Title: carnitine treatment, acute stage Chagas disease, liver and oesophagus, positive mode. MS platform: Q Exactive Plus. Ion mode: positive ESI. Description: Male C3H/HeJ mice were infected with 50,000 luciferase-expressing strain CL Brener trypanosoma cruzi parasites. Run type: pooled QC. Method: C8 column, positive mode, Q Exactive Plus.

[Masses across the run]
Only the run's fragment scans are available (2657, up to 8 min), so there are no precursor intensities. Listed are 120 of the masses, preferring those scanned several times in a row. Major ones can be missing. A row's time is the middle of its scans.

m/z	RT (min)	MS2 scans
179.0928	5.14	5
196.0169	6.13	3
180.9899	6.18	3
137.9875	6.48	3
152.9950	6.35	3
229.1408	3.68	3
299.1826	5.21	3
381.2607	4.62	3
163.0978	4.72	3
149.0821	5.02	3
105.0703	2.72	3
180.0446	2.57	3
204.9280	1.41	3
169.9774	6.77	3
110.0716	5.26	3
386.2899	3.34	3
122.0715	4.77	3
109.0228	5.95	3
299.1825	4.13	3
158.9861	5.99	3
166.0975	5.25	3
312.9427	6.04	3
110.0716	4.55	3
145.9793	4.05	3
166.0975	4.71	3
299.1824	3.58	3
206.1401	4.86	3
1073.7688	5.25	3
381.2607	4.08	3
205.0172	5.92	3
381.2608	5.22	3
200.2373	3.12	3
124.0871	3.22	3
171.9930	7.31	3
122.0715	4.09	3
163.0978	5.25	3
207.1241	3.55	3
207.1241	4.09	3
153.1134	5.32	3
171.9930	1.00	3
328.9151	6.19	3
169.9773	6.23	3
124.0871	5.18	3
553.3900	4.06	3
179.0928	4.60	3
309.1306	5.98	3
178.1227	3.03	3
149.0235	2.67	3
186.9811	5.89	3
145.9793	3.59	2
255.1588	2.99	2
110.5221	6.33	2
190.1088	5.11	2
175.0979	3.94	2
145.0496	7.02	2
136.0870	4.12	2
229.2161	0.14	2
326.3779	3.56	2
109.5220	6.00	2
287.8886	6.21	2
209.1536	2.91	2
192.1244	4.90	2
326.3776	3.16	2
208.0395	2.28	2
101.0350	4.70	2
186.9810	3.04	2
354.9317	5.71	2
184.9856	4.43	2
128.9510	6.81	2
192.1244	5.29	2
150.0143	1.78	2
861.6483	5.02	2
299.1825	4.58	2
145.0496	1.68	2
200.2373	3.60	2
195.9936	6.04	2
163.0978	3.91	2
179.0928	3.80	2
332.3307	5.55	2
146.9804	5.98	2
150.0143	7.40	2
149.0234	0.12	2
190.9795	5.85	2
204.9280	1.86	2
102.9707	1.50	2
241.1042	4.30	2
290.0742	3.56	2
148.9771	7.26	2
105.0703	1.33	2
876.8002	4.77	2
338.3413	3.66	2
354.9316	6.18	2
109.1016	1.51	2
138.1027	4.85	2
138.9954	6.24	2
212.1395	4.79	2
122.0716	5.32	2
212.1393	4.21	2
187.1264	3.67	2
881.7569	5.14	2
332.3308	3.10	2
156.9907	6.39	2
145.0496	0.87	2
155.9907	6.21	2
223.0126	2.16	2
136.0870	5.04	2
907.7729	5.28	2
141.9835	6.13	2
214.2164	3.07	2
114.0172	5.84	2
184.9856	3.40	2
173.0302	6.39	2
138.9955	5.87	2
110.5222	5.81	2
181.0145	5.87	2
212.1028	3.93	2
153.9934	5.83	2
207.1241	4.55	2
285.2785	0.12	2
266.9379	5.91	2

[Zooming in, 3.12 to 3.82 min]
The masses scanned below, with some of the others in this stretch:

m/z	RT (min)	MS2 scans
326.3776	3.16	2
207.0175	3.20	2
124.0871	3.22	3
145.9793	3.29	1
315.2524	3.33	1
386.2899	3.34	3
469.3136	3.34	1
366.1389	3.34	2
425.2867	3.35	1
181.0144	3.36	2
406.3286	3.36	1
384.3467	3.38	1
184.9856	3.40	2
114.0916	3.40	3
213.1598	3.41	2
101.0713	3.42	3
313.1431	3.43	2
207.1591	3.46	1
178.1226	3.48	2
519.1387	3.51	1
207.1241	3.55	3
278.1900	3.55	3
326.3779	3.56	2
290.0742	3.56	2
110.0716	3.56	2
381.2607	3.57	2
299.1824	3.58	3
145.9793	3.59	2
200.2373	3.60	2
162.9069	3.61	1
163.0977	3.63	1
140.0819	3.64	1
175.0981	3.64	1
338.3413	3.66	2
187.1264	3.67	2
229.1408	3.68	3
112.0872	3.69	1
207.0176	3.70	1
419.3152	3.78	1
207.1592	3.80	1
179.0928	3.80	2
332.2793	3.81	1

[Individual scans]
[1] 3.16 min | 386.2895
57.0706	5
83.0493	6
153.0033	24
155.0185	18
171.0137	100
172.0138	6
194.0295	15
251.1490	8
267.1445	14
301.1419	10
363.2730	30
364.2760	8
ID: Ion formula probably C21H40NO5+. This ion alone may not settle the call. Much of the strong signal is not assigned to this ion.

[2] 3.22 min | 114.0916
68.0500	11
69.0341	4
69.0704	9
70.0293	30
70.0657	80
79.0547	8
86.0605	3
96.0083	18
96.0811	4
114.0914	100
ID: Ion formula C6H12NO+; adduct and structure open. Estimated probability 0.93.
Peak formulas, by exact mass:
114.0914 C6H12NO+ (precursor)
96.0811 C6H10N+ (H2O lost)
86.0605 C4H8NO+ (C2H4 lost)
79.0547 C6H7+ (H2O + NH3 lost)
70.0657 C4H8N+ (C2H4O lost)
70.0293 C3H4NO+ (C3H8 lost)
69.0704 C5H9+ (CH3NO lost)
69.0341 C4H5O+ (C2H7N lost)
68.0500 C4H6N+ (C2H6O lost)

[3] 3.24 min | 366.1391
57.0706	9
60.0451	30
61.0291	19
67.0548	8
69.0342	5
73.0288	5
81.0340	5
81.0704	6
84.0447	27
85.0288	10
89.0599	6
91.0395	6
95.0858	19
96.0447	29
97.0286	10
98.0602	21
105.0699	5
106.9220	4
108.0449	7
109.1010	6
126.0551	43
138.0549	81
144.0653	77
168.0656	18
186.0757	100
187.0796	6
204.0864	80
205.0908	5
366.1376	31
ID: Ion formula C14H24NO10+; adduct and structure open. Estimated probability 1.00.
Peak formulas, by exact mass:
366.1376 C14H24NO10+ (precursor)
204.0864 C8H14NO5+ (C6H10O5 lost)
186.0757 C8H12NO4+ (C6H12O6 lost)
168.0656 C8H10NO3+ (C6H14O7 lost)
144.0653 C6H10NO3+
138.0549 C7H8NO2+
126.0551 C6H8NO2+
109.1010 C8H13+
108.0449 C6H6NO+
105.0699 C8H9+
98.0602 C5H8NO+
97.0286 C5H5O2+
96.0447 C5H6NO+
95.0858 C7H11+
91.0395 C3H7O3+
89.0599 C4H9O2+
85.0288 C4H5O2+
84.0447 C4H6NO+
81.0704 C6H9+
81.0340 C5H5O+
73.0288 C3H5O2+
69.0342 C4H5O+
67.0548 C5H7+
61.0291 C2H5O2+
60.0451 C2H6NO+
57.0706 C4H9+

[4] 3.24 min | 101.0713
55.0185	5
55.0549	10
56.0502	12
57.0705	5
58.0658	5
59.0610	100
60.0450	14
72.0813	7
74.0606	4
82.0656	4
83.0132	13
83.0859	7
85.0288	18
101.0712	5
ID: Likely formula C4H8N2O ([M+H]+, ion C4H9N2O+). Estimated probability 0.87.
Peak formulas, by exact mass:
101.0712 C4H9N2O+ (precursor)
74.0606 C3H8NO+ (HCN lost)
60.0450 C2H6NO+ (C2H3N lost)
59.0610 C2H7N2+ (C2H2O lost)
58.0658 C3H8N+ (HNCO lost)
56.0502 C3H6N+ (CH3NO lost)
55.0185 C3H3O+ (CH6N2 lost)
Structure candidates for C4H8N2O [M+H]+, most likely first:
CC(=O)N(C)C=N (in silico) 20%
none of these 80%

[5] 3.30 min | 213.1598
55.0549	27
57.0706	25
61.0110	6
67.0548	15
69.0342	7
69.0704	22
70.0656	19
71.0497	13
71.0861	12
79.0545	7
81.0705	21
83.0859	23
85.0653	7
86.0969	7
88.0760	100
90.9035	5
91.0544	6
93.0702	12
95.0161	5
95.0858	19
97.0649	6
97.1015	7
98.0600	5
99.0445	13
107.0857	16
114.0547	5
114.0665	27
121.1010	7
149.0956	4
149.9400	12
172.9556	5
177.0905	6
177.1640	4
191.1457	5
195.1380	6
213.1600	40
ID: Ion formula C11H21N2O2+; adduct and structure open. Estimated probability 0.98.
Peak formulas, by exact mass:
213.1600 C11H21N2O2+ (precursor)
149.0956 C10H13O+
121.1010 C9H13+ (C2H8N2O2 lost)
114.0547 C5H8NO2+ (C6H13N lost)
107.0857 C8H11+ (C3H10N2O2 lost)
99.0445 C5H7O2+ (C6H14N2 lost)
98.0600 C5H8NO+ (C6H13NO lost)
97.1015 C7H13+ (C4H8N2O2 lost)
97.0649 C6H9O+ (C5H12N2O lost)
95.0858 C7H11+ (C4H10N2O2 lost)
93.0702 C7H9+ (C4H12N2O2 lost)
91.0544 C7H7+
88.0760 C4H10NO+ (C7H11NO lost)
86.0969 C5H12N+ (C6H9NO2 lost)
85.0653 C5H9O+ (C6H12N2O lost)
83.0859 C6H11+ (C5H10N2O2 lost)
81.0705 C6H9+ (C5H12N2O2 lost)
79.0545 C6H7+ (C5H14N2O2 lost)
71.0861 C5H11+ (C6H10N2O2 lost)
71.0497 C4H7O+ (C7H14N2O lost)
70.0656 C4H8N+ (C7H13NO2 lost)
69.0704 C5H9+ (C6H12N2O2 lost)
69.0342 C4H5O+ (C7H16N2O lost)
67.0548 C5H7+ (C6H14N2O2 lost)
57.0706 C4H9+ (C7H12N2O2 lost)
55.0549 C4H7+ (C7H14N2O2 lost)

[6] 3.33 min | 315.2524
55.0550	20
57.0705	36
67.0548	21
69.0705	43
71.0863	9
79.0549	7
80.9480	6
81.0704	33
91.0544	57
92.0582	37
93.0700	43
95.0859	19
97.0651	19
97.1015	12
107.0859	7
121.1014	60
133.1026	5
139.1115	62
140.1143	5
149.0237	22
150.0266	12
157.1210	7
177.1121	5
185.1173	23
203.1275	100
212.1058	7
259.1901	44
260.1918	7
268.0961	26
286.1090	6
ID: Formula C18H34O4, ion [M+H]+. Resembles Dibutyl sebacate (CCCCOC(=O)CCCCCCCCC(=O)OCCCC) but not peak for peak; possibly an isomer.
Peak formulas, by exact mass:
259.1901 C14H27O4+ (C4H8 lost)
203.1275 C10H19O4+ (C8H16 lost)
185.1173 C10H17O3+ (C8H18O lost)
139.1115 C9H15O+ (C9H20O3 lost)
121.1014 C9H13+
107.0859 C8H11+
97.1015 C7H13+
97.0651 C6H9O+
95.0859 C7H11+
93.0700 C7H9+
91.0544 C7H7+
81.0704 C6H9+
79.0549 C6H7+
69.0705 C5H9+
67.0548 C5H7+
57.0705 C4H9+
55.0550 C4H7+

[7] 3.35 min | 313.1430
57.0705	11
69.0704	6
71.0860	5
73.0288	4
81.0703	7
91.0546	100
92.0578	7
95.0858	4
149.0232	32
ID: Benzyl butyl phthalate, CCCCOC(=O)c1ccccc1C(=O)OCc1ccccc1 or a close isomer (C19H20O4, [M+H]+). Estimated probability 0.93.
Peak formulas, by exact mass:
149.0232 C8H5O3+ (C11H16O lost)
95.0858 C7H11+
91.0546 C7H7+
81.0703 C6H9+
73.0288 C3H5O2+
71.0860 C5H11+
69.0704 C5H9+
57.0705 C4H9+
Structure candidates for C19H20O4 [M+H]+, most likely first:
Benzyl butyl phthalate, CCCCOC(=O)c1ccccc1C(=O)OCc1ccccc1 45%
none of these 55%

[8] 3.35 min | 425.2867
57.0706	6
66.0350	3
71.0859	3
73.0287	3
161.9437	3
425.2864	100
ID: Ion formula probably C22H42NaO6+. This ion alone may not settle the call. Estimated probability 0.79.
Peak formulas, by exact mass:
425.2864 C22H42NaO6+ (precursor)
73.0287 C3H5O2+
71.0859 C5H11+
57.0706 C4H9+

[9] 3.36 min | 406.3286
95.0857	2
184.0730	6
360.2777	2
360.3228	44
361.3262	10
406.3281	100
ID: Likely formula C23H45NO3 ([M+Na]+, ion C23H45NNaO3+). This ion alone may not settle the call. Estimated probability 0.71.
Peak formulas, by exact mass:
406.3281 C23H45NNaO3+ (precursor)
360.3228 C22H43NNaO+ (CH2O2 lost)
95.0857 C7H11+

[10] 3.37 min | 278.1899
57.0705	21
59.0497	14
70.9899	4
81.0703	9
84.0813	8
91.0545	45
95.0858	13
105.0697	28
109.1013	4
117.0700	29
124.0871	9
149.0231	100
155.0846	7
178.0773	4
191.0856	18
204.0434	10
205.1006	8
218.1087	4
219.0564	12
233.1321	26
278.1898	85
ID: Ion formula C20H24N+; adduct and structure open. Estimated probability 1.00.
Peak formulas, by exact mass:
278.1898 C20H24N+ (precursor)
233.1321 C18H17+ (C2H7N lost)
205.1006 C16H13+ (C4H11N lost)
191.0856 C15H11+ (C5H13N lost)
117.0700 C9H9+ (C11H15N lost)
109.1013 C8H13+ (C12H11N lost)
105.0697 C8H9+ (C12H15N lost)
95.0858 C7H11+ (C13H13N lost)
91.0545 C7H7+ (C13H17N lost)
84.0813 C5H10N+ (C15H14 lost)
81.0703 C6H9+ (C14H15N lost)
57.0705 C4H9+

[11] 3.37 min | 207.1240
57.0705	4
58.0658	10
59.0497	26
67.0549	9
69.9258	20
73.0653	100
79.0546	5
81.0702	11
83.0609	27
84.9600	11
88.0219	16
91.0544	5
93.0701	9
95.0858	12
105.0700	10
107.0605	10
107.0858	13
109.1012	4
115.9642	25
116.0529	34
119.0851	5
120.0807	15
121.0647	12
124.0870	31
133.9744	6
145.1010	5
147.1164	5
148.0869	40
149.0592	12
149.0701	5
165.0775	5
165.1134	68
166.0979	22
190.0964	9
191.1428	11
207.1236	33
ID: Ion formula C10H15N4O+; adduct and structure open. Estimated probability 0.93.
Peak formulas, by exact mass:
207.1236 C10H15N4O+ (precursor)
166.0979 C8H12N3O+ (C2H3N lost)
165.1134 C8H13N4+ (C2H2O lost)
165.0775 C7H9N4O+ (C3H6 lost)
149.0592 C7H7N3O+•
148.0869 C8H10N3+ (C2H5NO lost)
124.0870 C6H10N3+ (C4H5NO lost)
121.0647 C8H9O+ (C2H6N4 lost)
120.0807 C8H10N+ (C2H5N3O lost)
109.1012 C8H13+ (C2H2N4O lost)
107.0858 C8H11+ (C2H4N4O lost)
107.0605 C6H7N2+ (C4H8N2O lost)
105.0700 C8H9+ (C2H6N4O lost)
95.0858 C7H11+ (C3H4N4O lost)
93.0701 C7H9+ (C3H6N4O lost)
91.0544 C7H7+ (C3H8N4O lost)
83.0609 C4H7N2+ (C6H8N2O lost)
81.0702 C6H9+ (C4H6N4O lost)
79.0546 C6H7+ (C4H8N4O lost)
73.0653 C4H9O+ (C6H6N4 lost)
67.0549 C5H7+ (C5H8N4O lost)
59.0497 C3H7O+ (C7H8N4 lost)
58.0658 C3H8N+ (C7H7N3O lost)
57.0705 C4H9+ (C6H6N4O lost)

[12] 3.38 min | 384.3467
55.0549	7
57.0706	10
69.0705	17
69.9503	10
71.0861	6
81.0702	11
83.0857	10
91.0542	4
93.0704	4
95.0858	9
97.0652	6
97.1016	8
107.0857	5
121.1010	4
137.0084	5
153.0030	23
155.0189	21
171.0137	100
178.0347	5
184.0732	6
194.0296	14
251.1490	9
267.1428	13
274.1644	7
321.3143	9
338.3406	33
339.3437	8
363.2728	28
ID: Comes out with scan 9, and the two masses fit one molecule, C23H45NO3, as [M+Na]+ there and [M+H]+ here. That would make the ion C23H46NO3+.

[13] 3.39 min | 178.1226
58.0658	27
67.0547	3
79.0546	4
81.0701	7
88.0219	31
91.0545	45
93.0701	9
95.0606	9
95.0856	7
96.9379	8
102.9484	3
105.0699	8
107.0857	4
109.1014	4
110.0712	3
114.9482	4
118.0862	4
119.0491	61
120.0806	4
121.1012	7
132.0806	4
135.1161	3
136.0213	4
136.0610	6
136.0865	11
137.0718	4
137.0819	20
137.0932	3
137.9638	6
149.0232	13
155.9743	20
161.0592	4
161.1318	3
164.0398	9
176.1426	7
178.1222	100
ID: Likely formula C11H15NO ([M+H]+, ion C11H16NO+). Estimated probability 0.90.
Peak formulas, by exact mass:
178.1222 C11H16NO+ (precursor)
135.1161 C10H15+ (HNCO lost)
132.0806 C9H10N+ (C2H6O lost)
121.1012 C9H13+ (C2H3NO lost)
120.0806 C8H10N+ (C3H6O lost)
119.0491 C8H7O+ (C3H9N lost)
109.1014 C8H13+ (C3H3NO lost)
107.0857 C8H11+ (C3H5NO lost)
105.0699 C8H9+ (C3H7NO lost)
95.0856 C7H11+ (C4H5NO lost)
93.0701 C7H9+ (C4H7NO lost)
91.0545 C7H7+ (C4H9NO lost)
81.0701 C6H9+ (C5H7NO lost)
79.0546 C6H7+ (C5H9NO lost)
67.0547 C5H7+ (C6H9NO lost)
58.0658 C3H8N+ (C8H8O lost)

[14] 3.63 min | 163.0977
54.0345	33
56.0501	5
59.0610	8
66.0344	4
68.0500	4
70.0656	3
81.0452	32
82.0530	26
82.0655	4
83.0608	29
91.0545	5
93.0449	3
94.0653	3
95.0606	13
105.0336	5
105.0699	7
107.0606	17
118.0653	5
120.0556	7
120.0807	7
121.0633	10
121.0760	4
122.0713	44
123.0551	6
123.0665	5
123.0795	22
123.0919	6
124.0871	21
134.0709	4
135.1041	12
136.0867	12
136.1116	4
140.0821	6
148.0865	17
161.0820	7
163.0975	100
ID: Ion formula C8H11N4+; adduct and structure open. Estimated probability 0.99.
Peak formulas, by exact mass:
163.0975 C8H11N4+ (precursor)
136.0867 C7H10N3+ (HCN lost)
134.0709 C7H8N3+ (CH3N lost)
124.0871 C6H10N3+ (C2HN lost)
123.0919 C7H11N2+ (CN2 lost)
123.0795 C6H9N3+•
123.0665 C5H7N4+ (C3H4 lost)
122.0713 C6H8N3+ (C2H3N lost)
121.0760 C7H9N2+ (CH2N2 lost)
121.0633 C6H7N3+•
120.0556 C6H6N3+ (C2H5N lost)
107.0606 C6H7N2+ (C2H4N2 lost)
95.0606 C5H7N2+ (C3H4N2 lost)
94.0653 C6H8N+ (C2H3N3 lost)
93.0449 C5H5N2+ (C3H6N2 lost)
83.0608 C4H7N2+ (C4H4N2 lost)
82.0655 C5H8N+ (C3H3N3 lost)
81.0452 C4H5N2+ (C4H6N2 lost)
70.0656 C4H8N+ (C4H3N3 lost)
68.0500 C4H6N+ (C4H5N3 lost)
66.0344 C4H4N+ (C4H7N3 lost)
59.0610 C2H7N2+ (C6H4N2 lost)
56.0501 C3H6N+ (C5H5N3 lost)
54.0345 C3H4N+ (C5H7N3 lost)

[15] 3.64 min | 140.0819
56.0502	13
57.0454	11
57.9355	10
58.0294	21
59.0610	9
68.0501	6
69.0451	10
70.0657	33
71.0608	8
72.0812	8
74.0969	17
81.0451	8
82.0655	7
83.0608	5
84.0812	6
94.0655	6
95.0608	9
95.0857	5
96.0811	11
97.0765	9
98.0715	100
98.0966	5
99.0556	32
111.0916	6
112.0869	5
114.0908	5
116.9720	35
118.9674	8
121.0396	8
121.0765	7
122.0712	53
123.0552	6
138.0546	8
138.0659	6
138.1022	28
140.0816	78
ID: Ion formula C6H10N3O+; adduct and structure open. Estimated probability 1.00.
Peak formulas, by exact mass:
140.0816 C6H10N3O+ (precursor)
123.0552 C6H7N2O+ (NH3 lost)
122.0712 C6H8N3+ (H2O lost)
112.0869 C5H10N3+ (CO lost)
99.0556 C4H7N2O+ (C2H3N lost)
98.0715 C4H8N3+ (C2H2O lost)
97.0765 C5H9N2+ (HNCO lost)
95.0608 C5H7N2+ (CH3NO lost)
84.0812 C5H10N+ (CN2O lost)
83.0608 C4H7N2+ (C2H3NO lost)
82.0655 C5H8N+ (CH2N2O lost)
81.0451 C4H5N2+ (C2H5NO lost)
72.0812 C4H10N+ (C2N2O lost)
71.0608 C3H7N2+ (C3H3NO lost)
70.0657 C4H8N+ (C2H2N2O lost)
69.0451 C3H5N2+ (C3H5NO lost)
68.0501 C4H6N+ (C2H4N2O lost)
59.0610 C2H7N2+ (C4H3NO lost)
58.0294 C2H4NO+ (C4H6N2 lost)
57.0454 C2H5N2+ (C4H5NO lost)
56.0502 C3H6N+ (C3H4N2O lost)

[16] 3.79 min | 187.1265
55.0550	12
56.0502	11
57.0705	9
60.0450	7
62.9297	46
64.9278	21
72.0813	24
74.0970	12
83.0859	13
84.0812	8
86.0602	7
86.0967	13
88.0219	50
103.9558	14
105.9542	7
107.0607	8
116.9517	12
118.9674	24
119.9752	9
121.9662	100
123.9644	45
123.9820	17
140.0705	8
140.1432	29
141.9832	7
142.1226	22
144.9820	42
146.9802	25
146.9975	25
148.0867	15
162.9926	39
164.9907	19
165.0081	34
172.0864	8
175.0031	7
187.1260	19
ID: Ion formula probably C9H19N2S+. The call may need more than this one scan. Much of the strong signal is not assigned to this ion.

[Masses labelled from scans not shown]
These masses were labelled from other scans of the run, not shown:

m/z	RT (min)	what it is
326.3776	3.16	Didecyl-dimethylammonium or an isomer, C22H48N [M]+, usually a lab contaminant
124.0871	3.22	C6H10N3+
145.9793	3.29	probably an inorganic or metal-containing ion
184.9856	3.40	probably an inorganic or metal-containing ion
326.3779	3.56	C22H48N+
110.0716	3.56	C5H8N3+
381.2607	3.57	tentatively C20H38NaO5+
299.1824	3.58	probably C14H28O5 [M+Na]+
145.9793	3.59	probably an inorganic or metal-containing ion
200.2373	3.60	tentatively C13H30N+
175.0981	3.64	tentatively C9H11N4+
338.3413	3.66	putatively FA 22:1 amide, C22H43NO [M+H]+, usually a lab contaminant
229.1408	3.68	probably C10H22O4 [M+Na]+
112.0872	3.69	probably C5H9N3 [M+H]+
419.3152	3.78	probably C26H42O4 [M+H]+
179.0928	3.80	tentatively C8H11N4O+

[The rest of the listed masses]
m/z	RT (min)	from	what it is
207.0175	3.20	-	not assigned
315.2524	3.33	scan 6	tentatively Dibutyl sebacate or an isomer, C18H34O4 [M+H]+, usually a lab contaminant
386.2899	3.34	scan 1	tentatively C21H40NO5+ (the spectrum may be mixed)
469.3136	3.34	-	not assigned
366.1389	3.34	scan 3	C14H24NO10+
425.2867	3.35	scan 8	tentatively C22H42NaO6+
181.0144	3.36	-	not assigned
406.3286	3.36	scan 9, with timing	probably [M+Na]+ of the molecule that gives 384.3467 (C23H45NO3)
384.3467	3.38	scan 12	probably C23H45NO3 [M+H]+ (the spectrum may be mixed)
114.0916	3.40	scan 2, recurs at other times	C6H12NO+ (perhaps background, or a peak's tail)
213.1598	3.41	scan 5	C11H21N2O2+
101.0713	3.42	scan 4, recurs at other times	probably C4H8N2O [M+H]+ (perhaps background, or a peak's tail)
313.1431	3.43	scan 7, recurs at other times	Benzyl butyl phthalate or an isomer, C19H20O4 [M+H]+, usually a lab contaminant (perhaps background, or a peak's tail)
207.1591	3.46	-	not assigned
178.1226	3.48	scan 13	probably C11H15NO [M+H]+
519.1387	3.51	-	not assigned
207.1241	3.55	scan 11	C10H15N4O+
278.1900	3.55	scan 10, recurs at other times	C20H24N+ (perhaps background, or a peak's tail)
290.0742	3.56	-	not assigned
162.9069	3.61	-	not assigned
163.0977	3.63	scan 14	C8H11N4+
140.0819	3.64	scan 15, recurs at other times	C6H10N3O+ (perhaps background, or a peak's tail)
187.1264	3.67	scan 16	tentatively C9H19N2S+ (the spectrum may be mixed)
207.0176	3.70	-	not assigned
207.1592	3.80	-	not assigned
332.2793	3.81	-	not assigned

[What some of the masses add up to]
- At 3.38 min, 2 masses probably come from one molecule, C23H45NO3: 384.3467 [M+H]+ and 406.3286 [M+Na]+.